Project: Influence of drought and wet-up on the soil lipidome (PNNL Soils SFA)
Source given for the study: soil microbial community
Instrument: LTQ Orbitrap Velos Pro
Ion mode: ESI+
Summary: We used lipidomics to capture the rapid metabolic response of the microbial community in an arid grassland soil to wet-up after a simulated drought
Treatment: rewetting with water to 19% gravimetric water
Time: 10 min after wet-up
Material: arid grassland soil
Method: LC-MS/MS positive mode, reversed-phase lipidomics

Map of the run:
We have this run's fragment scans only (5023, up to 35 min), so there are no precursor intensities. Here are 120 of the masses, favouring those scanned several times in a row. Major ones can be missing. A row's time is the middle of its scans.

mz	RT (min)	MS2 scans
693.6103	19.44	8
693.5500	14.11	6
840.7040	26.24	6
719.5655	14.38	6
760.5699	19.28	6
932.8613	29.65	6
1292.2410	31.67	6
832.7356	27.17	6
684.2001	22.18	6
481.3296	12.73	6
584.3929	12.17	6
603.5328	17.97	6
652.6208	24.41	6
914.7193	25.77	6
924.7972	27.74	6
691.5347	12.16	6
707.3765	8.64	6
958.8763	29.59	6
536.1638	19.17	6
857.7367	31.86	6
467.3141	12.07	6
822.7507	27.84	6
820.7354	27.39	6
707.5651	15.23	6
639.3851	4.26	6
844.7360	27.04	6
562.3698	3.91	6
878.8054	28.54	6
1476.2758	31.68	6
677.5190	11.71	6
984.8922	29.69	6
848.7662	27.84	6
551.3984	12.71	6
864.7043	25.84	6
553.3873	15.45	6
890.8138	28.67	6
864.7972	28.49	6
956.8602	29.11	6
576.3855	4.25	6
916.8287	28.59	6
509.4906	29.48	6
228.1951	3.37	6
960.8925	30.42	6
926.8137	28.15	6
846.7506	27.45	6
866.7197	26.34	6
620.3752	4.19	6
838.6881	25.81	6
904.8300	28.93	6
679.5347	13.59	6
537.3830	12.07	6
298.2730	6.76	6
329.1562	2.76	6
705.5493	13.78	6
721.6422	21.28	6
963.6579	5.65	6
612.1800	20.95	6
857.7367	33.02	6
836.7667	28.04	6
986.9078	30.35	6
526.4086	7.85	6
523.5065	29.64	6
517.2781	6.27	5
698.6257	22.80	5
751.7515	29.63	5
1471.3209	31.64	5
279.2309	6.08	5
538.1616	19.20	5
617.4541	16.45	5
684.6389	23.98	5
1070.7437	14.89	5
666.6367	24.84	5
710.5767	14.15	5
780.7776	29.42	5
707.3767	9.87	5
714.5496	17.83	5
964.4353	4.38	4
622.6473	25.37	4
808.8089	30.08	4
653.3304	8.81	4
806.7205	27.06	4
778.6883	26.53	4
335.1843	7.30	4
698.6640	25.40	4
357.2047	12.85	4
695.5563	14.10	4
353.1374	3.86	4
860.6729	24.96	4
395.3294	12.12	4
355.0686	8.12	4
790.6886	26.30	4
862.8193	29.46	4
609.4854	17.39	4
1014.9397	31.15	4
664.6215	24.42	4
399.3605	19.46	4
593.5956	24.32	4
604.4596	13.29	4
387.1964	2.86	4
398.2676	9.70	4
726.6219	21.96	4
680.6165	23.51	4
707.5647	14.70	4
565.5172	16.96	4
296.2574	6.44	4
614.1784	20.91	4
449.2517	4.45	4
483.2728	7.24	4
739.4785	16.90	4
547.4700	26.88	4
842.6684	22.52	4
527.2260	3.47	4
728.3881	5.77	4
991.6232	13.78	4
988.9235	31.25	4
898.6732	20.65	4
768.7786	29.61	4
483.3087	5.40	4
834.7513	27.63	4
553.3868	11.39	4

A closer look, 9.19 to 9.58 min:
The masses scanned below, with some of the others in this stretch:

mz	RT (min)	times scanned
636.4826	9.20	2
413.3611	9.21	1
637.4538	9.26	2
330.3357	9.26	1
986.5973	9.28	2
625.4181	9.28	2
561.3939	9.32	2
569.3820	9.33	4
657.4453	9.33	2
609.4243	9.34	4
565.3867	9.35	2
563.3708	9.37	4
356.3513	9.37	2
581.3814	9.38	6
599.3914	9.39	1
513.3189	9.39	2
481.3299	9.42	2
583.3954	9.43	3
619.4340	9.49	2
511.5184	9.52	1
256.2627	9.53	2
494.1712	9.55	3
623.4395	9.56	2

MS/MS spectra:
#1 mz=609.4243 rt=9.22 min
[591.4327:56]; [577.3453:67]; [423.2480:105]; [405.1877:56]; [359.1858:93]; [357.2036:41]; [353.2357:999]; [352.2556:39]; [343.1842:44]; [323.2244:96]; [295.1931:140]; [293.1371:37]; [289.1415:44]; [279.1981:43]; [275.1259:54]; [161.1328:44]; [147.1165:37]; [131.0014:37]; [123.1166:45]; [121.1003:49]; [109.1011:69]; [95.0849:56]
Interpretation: By mass alone: 109.1011 C8H13+, 95.0849 C7H11+.

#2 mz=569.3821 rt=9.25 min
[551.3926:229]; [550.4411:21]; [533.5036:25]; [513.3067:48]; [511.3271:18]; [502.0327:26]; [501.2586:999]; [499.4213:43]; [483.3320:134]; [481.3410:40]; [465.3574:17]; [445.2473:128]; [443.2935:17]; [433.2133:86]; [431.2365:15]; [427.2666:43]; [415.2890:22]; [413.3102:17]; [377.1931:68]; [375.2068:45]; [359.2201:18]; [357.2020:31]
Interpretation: Ion formula C35H53O6+; adduct and structure open. This scan alone may not settle the call. Some main peaks are unassigned, so the spectrum may be mixed.

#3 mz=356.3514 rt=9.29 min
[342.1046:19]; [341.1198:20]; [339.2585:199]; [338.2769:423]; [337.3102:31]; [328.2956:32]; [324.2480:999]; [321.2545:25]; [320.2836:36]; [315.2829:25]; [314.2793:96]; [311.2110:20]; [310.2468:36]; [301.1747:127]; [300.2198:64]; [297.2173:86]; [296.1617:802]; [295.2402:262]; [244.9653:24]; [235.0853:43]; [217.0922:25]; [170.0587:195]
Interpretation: Best ion formula, uncertain: C22H46NO2+. Some main peaks are unassigned, so the spectrum may be mixed.

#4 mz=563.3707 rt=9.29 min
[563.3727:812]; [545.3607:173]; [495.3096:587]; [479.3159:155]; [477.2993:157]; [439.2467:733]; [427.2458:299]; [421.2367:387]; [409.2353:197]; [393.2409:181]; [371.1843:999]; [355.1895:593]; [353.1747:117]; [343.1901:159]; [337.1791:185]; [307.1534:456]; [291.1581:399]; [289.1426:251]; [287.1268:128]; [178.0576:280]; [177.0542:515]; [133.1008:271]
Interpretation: Assigned product ions: 439.2467 C27H35O5+, 371.1843 C22H27O5+, 355.1895 C22H27O4+. Best ion formula, uncertain: C36H51O5+.

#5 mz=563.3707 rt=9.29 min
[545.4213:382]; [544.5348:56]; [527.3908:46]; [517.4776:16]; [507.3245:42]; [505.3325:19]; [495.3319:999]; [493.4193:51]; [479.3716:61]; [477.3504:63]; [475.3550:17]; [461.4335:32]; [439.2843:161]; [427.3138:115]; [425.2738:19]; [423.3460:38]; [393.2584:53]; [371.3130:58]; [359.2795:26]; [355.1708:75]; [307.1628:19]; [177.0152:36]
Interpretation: Best ion formula, uncertain: C36H51O5+. This ion alone may not settle the call. Some main peaks are unassigned, so the spectrum may be mixed.

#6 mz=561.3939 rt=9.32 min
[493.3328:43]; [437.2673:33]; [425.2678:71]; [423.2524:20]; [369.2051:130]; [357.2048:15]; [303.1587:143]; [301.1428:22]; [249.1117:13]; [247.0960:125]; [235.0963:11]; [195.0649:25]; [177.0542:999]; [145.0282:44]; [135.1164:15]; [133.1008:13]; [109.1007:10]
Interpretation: Formula candidates: C37H53O4+ 0.16.

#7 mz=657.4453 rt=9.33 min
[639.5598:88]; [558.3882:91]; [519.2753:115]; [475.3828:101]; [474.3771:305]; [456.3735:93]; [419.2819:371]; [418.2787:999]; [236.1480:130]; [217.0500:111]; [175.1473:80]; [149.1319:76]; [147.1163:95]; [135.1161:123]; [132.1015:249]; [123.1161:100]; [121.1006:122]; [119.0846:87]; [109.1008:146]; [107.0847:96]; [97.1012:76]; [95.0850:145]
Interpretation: Best ion formula, uncertain: C38H61N2O7+. This scan alone may not settle the call.

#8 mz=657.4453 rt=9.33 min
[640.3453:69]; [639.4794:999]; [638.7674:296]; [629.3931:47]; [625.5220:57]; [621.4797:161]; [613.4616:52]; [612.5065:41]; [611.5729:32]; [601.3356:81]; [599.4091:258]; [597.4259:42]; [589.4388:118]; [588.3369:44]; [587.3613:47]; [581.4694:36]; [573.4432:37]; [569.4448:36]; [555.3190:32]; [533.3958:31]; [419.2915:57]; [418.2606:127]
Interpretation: Best ion formula, uncertain: C38H61N2O7+. This scan alone may not settle the call.

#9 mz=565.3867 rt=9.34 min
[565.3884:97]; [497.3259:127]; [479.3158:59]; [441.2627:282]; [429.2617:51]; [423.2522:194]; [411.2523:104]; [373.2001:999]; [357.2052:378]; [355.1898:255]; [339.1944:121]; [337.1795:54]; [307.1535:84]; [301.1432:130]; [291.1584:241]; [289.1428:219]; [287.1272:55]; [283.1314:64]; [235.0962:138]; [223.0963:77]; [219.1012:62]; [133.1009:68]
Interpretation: Assigned ions: 373.2001 C22H29O5+, 357.2052 C22H29O4+. Best ion formula, uncertain: C36H53O5+.

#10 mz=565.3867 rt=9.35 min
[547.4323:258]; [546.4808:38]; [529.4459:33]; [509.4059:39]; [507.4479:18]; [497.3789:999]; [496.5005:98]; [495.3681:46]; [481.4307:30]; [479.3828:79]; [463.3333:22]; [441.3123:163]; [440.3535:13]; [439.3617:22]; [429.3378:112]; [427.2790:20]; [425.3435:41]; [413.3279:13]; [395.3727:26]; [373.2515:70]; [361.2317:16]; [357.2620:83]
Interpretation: Best ion formula, uncertain: C36H53O5+. This scan alone may not settle the call.

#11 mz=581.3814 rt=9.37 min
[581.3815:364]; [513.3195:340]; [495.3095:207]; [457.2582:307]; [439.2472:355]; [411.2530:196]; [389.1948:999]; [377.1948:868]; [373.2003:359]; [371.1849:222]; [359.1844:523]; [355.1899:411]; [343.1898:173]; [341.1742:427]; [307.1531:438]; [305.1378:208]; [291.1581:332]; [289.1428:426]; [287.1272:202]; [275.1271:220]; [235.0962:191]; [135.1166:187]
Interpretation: Fragments: 389.1948 C22H29O6+, 377.1948 C21H29O6+. Best ion formula, uncertain: C36H53O6+.

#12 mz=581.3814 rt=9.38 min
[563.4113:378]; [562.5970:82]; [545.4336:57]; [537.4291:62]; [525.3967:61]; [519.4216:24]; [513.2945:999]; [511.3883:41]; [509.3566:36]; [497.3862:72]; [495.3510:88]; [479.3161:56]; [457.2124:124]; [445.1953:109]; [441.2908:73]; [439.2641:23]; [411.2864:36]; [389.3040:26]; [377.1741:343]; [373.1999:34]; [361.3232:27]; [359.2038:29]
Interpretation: Best ion formula, uncertain: C36H53O6+. This scan alone may not settle the call. Some main peaks are unassigned, so the spectrum may be mixed.

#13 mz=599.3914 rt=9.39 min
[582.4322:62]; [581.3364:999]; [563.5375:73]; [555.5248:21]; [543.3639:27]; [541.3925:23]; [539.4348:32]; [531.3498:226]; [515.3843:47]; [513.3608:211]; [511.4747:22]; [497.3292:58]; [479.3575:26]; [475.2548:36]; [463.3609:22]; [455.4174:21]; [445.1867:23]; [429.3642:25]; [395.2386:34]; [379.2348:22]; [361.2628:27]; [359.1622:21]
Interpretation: Best ion formula, uncertain: C36H55O7+. This scan alone may not settle the call. Some main peaks are unassigned, so the spectrum may be mixed.

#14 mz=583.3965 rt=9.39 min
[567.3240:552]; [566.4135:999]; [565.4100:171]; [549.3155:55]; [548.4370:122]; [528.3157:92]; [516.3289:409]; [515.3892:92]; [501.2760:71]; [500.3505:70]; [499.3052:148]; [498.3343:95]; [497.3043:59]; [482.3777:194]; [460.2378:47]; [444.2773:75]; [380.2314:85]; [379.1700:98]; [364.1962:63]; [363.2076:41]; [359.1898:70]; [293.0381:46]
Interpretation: Ion formula C36H55O6+; adduct and structure open. This scan alone may not settle the call. Some main peaks are unassigned, so the spectrum may be mixed.

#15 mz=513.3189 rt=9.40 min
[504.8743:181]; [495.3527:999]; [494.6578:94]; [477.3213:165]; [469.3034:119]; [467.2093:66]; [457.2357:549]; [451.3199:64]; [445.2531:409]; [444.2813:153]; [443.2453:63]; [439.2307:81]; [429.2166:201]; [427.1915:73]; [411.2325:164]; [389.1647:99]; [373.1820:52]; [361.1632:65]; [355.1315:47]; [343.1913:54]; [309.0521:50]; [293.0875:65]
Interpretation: Ion formula C31H45O6+; adduct and structure open. This scan alone may not settle the call. Some main peaks are unassigned, so the spectrum may be mixed.

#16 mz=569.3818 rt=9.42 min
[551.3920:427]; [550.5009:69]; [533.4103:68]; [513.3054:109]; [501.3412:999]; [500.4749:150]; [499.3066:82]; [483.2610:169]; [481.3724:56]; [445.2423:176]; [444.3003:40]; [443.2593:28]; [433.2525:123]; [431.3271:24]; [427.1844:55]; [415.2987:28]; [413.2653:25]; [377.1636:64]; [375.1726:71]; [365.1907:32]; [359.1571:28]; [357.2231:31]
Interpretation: Ion formula C35H53O6+; adduct and structure open. This scan alone may not settle the call. Some main peaks are unassigned, so the spectrum may be mixed.

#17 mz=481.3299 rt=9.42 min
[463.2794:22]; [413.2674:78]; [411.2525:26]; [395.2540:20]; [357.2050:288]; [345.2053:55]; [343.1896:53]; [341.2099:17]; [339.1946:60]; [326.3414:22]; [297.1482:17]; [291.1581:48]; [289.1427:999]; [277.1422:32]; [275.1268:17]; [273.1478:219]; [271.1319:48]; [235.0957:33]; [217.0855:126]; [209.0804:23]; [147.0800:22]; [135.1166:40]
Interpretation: Formula candidates: C31H45O4+ 0.84. Top candidate: [M+H]+ of C31H44O4. If C31H45O4+: peaks explained: 413.2674 C26H37O4+, 357.2050 C22H29O4+, 339.1946 C22H27O3+, 289.1427 C17H21O4+, 273.1478 C17H21O3+, 217.0855 C13H13O3+.

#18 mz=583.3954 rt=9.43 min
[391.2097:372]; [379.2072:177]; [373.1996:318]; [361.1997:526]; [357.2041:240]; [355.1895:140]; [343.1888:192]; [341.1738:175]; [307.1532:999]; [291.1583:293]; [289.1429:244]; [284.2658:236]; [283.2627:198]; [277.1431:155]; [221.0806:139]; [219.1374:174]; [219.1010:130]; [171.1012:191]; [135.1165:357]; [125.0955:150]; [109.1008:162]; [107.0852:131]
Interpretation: Best ion formula, uncertain: C36H55O6+.

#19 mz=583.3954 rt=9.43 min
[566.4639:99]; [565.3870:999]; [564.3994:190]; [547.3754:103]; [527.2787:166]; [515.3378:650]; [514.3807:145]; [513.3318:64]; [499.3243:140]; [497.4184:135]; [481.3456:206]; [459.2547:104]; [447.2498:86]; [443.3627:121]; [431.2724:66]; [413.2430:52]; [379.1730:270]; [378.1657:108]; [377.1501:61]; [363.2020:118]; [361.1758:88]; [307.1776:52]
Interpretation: Best ion formula, uncertain: C36H55O6+. This scan alone may not settle the call.

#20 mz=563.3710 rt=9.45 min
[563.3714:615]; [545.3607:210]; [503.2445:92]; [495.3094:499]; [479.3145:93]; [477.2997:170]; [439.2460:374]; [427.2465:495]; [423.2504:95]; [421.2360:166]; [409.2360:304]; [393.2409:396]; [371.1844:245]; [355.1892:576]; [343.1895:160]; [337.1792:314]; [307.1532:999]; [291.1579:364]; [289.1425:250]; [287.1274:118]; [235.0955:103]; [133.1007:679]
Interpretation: Best ion formula, uncertain: C36H51O5+.

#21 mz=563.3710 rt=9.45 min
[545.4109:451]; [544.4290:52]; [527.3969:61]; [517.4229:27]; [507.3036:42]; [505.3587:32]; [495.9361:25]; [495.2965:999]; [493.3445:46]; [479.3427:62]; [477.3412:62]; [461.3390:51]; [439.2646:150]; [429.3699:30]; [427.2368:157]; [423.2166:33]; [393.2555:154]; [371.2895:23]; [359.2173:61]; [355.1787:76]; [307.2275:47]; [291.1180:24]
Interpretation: Best ion formula, uncertain: C36H51O5+. This ion alone may not settle the call. Some main peaks are unassigned, so the spectrum may be mixed.

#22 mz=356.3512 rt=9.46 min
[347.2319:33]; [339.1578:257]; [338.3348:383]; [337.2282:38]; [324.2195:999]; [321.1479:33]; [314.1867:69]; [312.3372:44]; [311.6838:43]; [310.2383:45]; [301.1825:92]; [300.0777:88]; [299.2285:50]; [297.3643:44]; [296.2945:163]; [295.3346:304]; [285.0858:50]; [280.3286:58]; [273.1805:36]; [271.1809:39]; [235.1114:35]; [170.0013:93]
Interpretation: Best ion formula, uncertain: C22H46NO2+.

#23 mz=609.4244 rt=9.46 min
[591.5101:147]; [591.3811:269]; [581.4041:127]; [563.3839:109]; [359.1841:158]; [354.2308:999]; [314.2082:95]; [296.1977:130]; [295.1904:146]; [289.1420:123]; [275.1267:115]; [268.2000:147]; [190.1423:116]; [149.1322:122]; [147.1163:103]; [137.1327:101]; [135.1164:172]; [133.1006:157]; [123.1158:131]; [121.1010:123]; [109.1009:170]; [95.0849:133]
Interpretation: Precursor loses C2H6O to 563.3839. By mass alone: 135.1164 C10H15+, 133.1006 C10H13+, 123.1158 C9H15+, 109.1009 C8H13+, 95.0849 C7H11+.

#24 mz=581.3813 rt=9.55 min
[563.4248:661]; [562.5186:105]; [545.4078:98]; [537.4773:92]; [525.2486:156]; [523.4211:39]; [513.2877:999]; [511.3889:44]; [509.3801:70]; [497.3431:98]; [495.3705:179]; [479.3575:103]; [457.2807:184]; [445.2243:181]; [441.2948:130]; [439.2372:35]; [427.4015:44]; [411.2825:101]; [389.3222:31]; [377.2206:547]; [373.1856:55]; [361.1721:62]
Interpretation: Best ion formula, uncertain: C36H53O6+. This scan alone may not settle the call. Some main peaks are unassigned, so the spectrum may be mixed.

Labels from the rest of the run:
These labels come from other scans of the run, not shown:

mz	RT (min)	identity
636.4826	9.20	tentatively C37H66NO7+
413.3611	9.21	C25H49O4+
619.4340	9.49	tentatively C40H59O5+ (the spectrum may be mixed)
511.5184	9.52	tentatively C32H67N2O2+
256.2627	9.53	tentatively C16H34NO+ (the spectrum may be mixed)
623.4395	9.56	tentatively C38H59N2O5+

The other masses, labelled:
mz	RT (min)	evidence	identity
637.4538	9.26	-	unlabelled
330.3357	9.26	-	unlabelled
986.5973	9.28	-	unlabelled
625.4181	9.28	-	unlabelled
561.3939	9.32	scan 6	unlabelled
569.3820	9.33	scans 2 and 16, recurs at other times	probably C35H53O6+ (the spectrum may be mixed) (perhaps background, or a peak's tail)
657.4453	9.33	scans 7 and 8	tentatively C38H61N2O7+
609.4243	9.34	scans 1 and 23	unlabelled
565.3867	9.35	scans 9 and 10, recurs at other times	tentatively C36H53O5+ (perhaps background, or a peak's tail)
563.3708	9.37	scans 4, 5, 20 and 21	tentatively C36H51O5+
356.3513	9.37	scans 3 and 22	tentatively C22H46NO2+ (the spectrum may be mixed)
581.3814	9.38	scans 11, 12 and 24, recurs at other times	tentatively C36H53O6+ (perhaps background, or a peak's tail)
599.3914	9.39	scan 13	tentatively C36H55O7+ (the spectrum may be mixed)
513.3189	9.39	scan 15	probably C31H45O6+ (the spectrum may be mixed)
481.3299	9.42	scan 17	unlabelled
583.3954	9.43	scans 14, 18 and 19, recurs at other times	probably C36H55O6+ (the spectrum may be mixed) (perhaps background, or a peak's tail)
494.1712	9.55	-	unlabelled